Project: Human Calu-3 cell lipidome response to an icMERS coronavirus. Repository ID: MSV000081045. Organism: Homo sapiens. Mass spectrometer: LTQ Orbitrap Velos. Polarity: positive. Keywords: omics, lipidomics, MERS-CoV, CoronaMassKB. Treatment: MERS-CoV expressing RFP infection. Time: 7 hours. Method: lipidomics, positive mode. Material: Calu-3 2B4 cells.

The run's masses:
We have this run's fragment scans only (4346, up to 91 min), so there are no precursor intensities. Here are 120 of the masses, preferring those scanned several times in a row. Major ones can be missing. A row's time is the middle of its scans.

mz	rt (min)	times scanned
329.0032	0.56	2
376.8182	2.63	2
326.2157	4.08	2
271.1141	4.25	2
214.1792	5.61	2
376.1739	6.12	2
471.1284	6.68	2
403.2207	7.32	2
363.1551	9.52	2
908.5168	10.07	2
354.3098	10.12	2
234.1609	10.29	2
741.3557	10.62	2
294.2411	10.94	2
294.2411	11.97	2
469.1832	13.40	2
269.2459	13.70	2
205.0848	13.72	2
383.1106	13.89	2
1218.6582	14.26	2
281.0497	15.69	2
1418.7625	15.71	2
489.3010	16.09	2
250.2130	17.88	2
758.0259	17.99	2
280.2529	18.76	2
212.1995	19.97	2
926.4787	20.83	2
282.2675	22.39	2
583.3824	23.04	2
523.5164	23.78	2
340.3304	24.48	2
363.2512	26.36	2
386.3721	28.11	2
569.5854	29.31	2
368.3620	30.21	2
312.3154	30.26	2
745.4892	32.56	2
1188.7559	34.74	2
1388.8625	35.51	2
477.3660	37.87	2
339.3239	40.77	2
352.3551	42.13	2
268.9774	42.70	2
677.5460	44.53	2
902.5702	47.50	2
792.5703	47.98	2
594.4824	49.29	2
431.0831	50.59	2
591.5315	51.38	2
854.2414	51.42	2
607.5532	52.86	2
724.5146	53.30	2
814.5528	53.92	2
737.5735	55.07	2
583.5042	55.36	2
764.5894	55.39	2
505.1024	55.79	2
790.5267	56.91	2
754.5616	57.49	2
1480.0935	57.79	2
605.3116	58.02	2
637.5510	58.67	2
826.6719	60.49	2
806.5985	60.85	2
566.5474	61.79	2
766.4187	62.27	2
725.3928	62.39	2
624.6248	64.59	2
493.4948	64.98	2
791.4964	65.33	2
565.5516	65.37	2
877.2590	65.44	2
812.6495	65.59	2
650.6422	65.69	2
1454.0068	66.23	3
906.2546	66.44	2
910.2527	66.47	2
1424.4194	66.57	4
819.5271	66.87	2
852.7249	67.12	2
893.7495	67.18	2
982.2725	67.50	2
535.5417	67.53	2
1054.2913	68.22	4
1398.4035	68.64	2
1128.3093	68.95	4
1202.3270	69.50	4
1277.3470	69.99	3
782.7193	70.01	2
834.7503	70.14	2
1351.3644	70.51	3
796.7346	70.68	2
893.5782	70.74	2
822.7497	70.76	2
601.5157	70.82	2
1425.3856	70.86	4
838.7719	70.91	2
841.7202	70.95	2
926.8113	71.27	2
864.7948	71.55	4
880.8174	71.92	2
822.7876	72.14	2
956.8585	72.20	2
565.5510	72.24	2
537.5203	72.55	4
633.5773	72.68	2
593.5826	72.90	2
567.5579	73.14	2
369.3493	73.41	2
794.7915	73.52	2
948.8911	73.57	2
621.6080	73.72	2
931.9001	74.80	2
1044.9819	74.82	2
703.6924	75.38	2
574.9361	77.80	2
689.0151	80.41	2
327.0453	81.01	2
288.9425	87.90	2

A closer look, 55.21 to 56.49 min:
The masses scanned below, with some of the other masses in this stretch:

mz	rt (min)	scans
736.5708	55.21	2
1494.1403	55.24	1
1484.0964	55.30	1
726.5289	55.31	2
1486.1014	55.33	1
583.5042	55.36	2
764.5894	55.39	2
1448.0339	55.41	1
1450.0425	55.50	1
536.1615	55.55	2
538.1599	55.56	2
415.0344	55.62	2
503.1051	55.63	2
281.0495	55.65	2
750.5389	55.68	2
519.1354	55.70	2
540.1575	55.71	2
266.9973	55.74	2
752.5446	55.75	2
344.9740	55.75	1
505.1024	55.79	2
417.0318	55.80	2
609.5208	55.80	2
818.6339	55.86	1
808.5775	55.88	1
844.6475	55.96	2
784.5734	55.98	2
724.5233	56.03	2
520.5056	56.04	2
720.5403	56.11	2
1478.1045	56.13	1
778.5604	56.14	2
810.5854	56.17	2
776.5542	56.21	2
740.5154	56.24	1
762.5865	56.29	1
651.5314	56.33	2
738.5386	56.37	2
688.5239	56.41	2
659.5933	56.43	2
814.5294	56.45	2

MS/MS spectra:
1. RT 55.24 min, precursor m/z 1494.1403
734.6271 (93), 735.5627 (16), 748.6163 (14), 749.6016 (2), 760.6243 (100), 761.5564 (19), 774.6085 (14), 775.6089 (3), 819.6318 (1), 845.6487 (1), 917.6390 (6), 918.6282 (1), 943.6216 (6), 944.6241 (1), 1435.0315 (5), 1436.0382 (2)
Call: Tentative composition C80H164N2NaO16P2+. Another ion of the same compound would help confirm this. Some main peaks are unassigned, so the spectrum may be mixed.

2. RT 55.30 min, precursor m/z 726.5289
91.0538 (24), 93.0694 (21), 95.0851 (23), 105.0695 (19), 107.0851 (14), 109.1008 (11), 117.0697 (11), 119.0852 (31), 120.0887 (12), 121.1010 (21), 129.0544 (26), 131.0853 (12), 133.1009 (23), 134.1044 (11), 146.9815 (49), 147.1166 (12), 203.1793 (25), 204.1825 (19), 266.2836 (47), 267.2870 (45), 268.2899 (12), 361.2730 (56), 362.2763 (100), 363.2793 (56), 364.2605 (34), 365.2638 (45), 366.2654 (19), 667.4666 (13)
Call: Tentative composition C41H75NO7P+. The selected precursor is its M+2 isotope peak. Estimated probability 0.52.

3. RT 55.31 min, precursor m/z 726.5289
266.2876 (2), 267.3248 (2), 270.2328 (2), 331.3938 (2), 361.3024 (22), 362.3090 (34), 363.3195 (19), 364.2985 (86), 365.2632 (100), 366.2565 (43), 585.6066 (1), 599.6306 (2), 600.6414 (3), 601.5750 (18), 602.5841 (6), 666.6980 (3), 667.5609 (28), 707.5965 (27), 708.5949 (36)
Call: Tentative composition C41H75NO7P+. The selected precursor is its M+2 isotope peak.

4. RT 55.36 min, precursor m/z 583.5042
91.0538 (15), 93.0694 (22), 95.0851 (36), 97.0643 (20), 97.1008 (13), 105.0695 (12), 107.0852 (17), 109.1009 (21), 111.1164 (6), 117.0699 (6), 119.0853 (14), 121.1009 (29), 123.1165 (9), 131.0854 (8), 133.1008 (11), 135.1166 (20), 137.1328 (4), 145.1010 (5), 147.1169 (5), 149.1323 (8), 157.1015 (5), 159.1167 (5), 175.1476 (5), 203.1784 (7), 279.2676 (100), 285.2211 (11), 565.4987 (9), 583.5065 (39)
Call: Tentative composition C39H67O3+. Estimated probability 0.51.
Peak assignments: 583.5065 C39H67O3+ (precursor); 565.4987 C39H65O2+ loss of H2O; 285.2211 C20H29O+; 279.2676 C19H35O+; 203.1784 C15H23+; 175.1476 C13H19+; 159.1167 C12H15+; 157.1015 C12H13+; 149.1323 C11H17+; 147.1169 C11H15+; 145.1010 C11H13+; 137.1328 C10H17+; 135.1166 C10H15+; 133.1008 C10H13+; 131.0854 C10H11+; 123.1165 C9H15+; 121.1009 C9H13+; 119.0853 C9H11+; 117.0699 C9H9+; 111.1164 C8H15+; 109.1009 C8H13+; 107.0852 C8H11+; 105.0695 C8H9+; 97.1008 C7H13+; 97.0643 C6H9O+; 95.0851 C7H11+; 93.0694 C7H9+; 91.0538 C7H7+

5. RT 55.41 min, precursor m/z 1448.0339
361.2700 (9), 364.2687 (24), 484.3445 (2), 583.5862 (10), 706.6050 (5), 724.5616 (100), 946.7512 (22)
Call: Tentative composition C82H149N2O14P2+. Another ion of the same compound would help confirm this. Some main peaks are unassigned, so the spectrum may be mixed.

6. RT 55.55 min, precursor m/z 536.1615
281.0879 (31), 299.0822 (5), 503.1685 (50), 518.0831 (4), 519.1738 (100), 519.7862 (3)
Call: Likely siloxane background ion. A better scan would help confirm this. Estimated probability 0.93.

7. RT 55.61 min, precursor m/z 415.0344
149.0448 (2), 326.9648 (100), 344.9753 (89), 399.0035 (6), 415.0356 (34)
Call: Likely inorganic or metal-containing ion. Estimated probability 0.80.

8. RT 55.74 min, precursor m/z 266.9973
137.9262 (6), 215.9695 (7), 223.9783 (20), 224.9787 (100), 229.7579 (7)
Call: Likely inorganic or metal-containing ion. Estimated probability 0.65.

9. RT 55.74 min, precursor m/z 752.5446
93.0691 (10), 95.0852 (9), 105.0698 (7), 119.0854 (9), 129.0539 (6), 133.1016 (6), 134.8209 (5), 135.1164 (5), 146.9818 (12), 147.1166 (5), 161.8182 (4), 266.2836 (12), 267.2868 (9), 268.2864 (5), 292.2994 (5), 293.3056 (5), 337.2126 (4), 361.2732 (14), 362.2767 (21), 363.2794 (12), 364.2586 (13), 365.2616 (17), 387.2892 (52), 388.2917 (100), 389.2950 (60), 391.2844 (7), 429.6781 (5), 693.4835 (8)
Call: Fragments with one fitting formula: 119.0854 C9H11+, 105.0698 C8H9+, 95.0852 C7H11+, 93.0691 C7H9+. No formula scored well. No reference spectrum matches.

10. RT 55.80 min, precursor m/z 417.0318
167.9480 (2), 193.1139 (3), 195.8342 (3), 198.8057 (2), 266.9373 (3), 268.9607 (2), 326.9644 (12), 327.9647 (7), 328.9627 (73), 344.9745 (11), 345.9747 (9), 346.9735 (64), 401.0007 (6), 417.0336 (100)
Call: Likely inorganic or metal-containing ion. Estimated probability 0.80.

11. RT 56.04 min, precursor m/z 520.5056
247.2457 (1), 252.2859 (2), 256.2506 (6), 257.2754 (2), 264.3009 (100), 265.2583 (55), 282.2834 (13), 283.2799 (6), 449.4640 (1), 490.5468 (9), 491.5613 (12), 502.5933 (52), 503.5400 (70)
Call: Composition C34H66NO2+; not identified further. A better scan would help confirm this. Some main peaks are unassigned, so the spectrum may be mixed.

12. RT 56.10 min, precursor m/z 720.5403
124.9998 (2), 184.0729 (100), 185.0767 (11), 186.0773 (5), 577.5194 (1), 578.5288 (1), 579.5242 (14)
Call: Tentative composition C39H77NO8P+. The selected precursor is its M+2 isotope peak. Estimated probability 0.55.

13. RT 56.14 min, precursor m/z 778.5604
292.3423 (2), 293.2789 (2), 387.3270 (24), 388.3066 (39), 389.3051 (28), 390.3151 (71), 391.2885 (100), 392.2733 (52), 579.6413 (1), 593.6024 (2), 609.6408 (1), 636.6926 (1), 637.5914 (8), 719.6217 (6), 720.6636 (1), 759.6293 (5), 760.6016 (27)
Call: Tentative composition C45H79NO7P+. The selected precursor is its M+2 isotope peak.

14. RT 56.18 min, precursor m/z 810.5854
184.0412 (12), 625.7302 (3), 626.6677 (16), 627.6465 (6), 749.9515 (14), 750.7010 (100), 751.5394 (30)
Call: Tentative composition C44H84NNaO8P+. The selected precursor is its M+2 isotope peak.

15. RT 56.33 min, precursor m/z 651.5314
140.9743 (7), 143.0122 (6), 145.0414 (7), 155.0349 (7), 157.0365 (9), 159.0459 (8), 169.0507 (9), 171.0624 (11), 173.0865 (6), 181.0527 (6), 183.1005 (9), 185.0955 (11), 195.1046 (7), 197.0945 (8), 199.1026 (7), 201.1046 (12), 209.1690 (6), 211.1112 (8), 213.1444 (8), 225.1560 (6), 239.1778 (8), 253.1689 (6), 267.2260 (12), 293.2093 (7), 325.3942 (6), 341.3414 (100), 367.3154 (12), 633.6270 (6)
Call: Ion C43H71O4+, likely [M+H-H2O]+ of C43H72O5; structure open. Estimated probability 0.88. Class: Glycerolipids. A better scan would help confirm this.
Peak assignments: 341.3414 C22H45O2+; 211.1112 C15H15O+; 185.0955 C13H13O+; 183.1005 C10H15O3+

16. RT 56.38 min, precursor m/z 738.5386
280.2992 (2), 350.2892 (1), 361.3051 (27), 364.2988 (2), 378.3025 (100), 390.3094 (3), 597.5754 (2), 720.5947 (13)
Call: Composition C42H77NO7P+; not identified further. Estimated probability 0.98. Class: Glycerophospholipids. A better scan would help confirm this.

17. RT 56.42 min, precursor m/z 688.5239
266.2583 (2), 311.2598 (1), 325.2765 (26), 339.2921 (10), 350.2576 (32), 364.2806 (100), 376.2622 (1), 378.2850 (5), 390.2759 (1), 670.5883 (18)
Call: Tentative composition C38H75NO7P+.

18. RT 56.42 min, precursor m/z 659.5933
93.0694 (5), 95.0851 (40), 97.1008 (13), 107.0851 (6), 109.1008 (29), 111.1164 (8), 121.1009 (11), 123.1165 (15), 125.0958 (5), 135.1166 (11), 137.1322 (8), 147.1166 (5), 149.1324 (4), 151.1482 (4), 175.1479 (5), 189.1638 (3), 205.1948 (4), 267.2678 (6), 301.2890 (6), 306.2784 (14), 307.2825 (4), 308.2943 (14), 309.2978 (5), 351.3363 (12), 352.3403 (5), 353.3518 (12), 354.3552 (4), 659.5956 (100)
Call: Ion C43H79O4+, likely [M+H-H2O]+ of C43H80O5; structure open. Estimated probability 0.90.
Peak assignments: 659.5956 C43H79O4+ (precursor); 301.2890 C22H37+; 267.2678 C18H35O+; 205.1948 C15H25+; 189.1638 C14H21+; 175.1479 C13H19+; 151.1482 C11H19+; 149.1324 C11H17+; 147.1166 C11H15+; 137.1322 C10H17+; 135.1166 C10H15+; 125.0958 C8H13O+; 123.1165 C9H15+; 121.1009 C9H13+; 111.1164 C8H15+; 109.1008 C8H13+; 107.0851 C8H11+; 97.1008 C7H13+; 95.0851 C7H11+; 93.0694 C7H9+

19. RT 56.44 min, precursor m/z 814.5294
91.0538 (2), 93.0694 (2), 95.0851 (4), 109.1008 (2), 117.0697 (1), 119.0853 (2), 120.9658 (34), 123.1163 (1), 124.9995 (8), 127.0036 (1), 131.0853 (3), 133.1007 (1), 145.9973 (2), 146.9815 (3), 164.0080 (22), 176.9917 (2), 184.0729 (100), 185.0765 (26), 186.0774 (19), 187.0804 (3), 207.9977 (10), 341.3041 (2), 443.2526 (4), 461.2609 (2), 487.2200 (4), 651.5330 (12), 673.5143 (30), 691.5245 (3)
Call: Tentative composition C45H78NNaO8P+. Estimated probability 0.78. Class: Glycerophospholipids.
Peak assignments: 673.5143 C43H70NaO4+; 207.9977 C3H8NNaO6P+; 164.0080 C2H8NNaO4P+

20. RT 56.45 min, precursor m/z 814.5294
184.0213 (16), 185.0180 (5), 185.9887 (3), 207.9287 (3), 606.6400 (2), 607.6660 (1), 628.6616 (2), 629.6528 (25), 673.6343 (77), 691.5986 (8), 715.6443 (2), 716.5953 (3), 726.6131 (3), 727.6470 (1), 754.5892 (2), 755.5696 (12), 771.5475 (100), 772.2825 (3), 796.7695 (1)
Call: Tentative composition C45H78NNaO8P+. A better scan would help confirm this. Some main peaks are unassigned, so the spectrum may be mixed.

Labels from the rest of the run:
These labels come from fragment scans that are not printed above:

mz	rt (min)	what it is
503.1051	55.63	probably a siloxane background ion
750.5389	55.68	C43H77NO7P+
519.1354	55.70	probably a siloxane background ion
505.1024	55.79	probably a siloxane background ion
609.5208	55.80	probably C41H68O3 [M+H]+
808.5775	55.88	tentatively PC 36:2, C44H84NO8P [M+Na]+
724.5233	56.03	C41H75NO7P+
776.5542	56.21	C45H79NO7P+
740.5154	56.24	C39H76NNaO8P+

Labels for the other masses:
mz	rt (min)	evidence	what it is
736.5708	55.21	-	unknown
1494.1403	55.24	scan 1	tentatively C80H164N2NaO16P2+ (the spectrum may be mixed)
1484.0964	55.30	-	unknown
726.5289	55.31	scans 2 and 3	perhaps an isotope peak of C41H75NO7P+
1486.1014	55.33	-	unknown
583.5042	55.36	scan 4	tentatively C39H67O3+
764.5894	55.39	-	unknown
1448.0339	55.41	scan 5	tentatively C82H149N2O14P2+ (the spectrum may be mixed)
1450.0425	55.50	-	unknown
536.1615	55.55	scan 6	probably a siloxane background ion
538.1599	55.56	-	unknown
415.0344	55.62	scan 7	probably an inorganic or metal-containing ion
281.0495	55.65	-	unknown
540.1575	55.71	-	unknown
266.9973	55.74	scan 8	probably an inorganic or metal-containing ion
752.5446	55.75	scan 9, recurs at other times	unknown (perhaps background, or a peak's tail)
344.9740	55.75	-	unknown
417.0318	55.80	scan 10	probably an inorganic or metal-containing ion
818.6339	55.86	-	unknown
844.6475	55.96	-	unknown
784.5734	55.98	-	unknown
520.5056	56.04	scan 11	probably C34H66NO2+ (the spectrum may be mixed)
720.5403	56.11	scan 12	perhaps an isotope peak of C39H77NO8P+
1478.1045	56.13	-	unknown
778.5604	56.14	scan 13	perhaps an isotope peak of C45H79NO7P+
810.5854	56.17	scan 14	perhaps an isotope peak of C44H84NNaO8P+
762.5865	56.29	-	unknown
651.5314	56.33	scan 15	probably C43H72O5 [M+H-H2O]+
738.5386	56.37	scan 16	probably C42H77NO7P+
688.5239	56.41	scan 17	tentatively C38H75NO7P+
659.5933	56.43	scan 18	probably C43H80O5 [M+H-H2O]+
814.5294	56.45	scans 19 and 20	tentatively C45H78NNaO8P+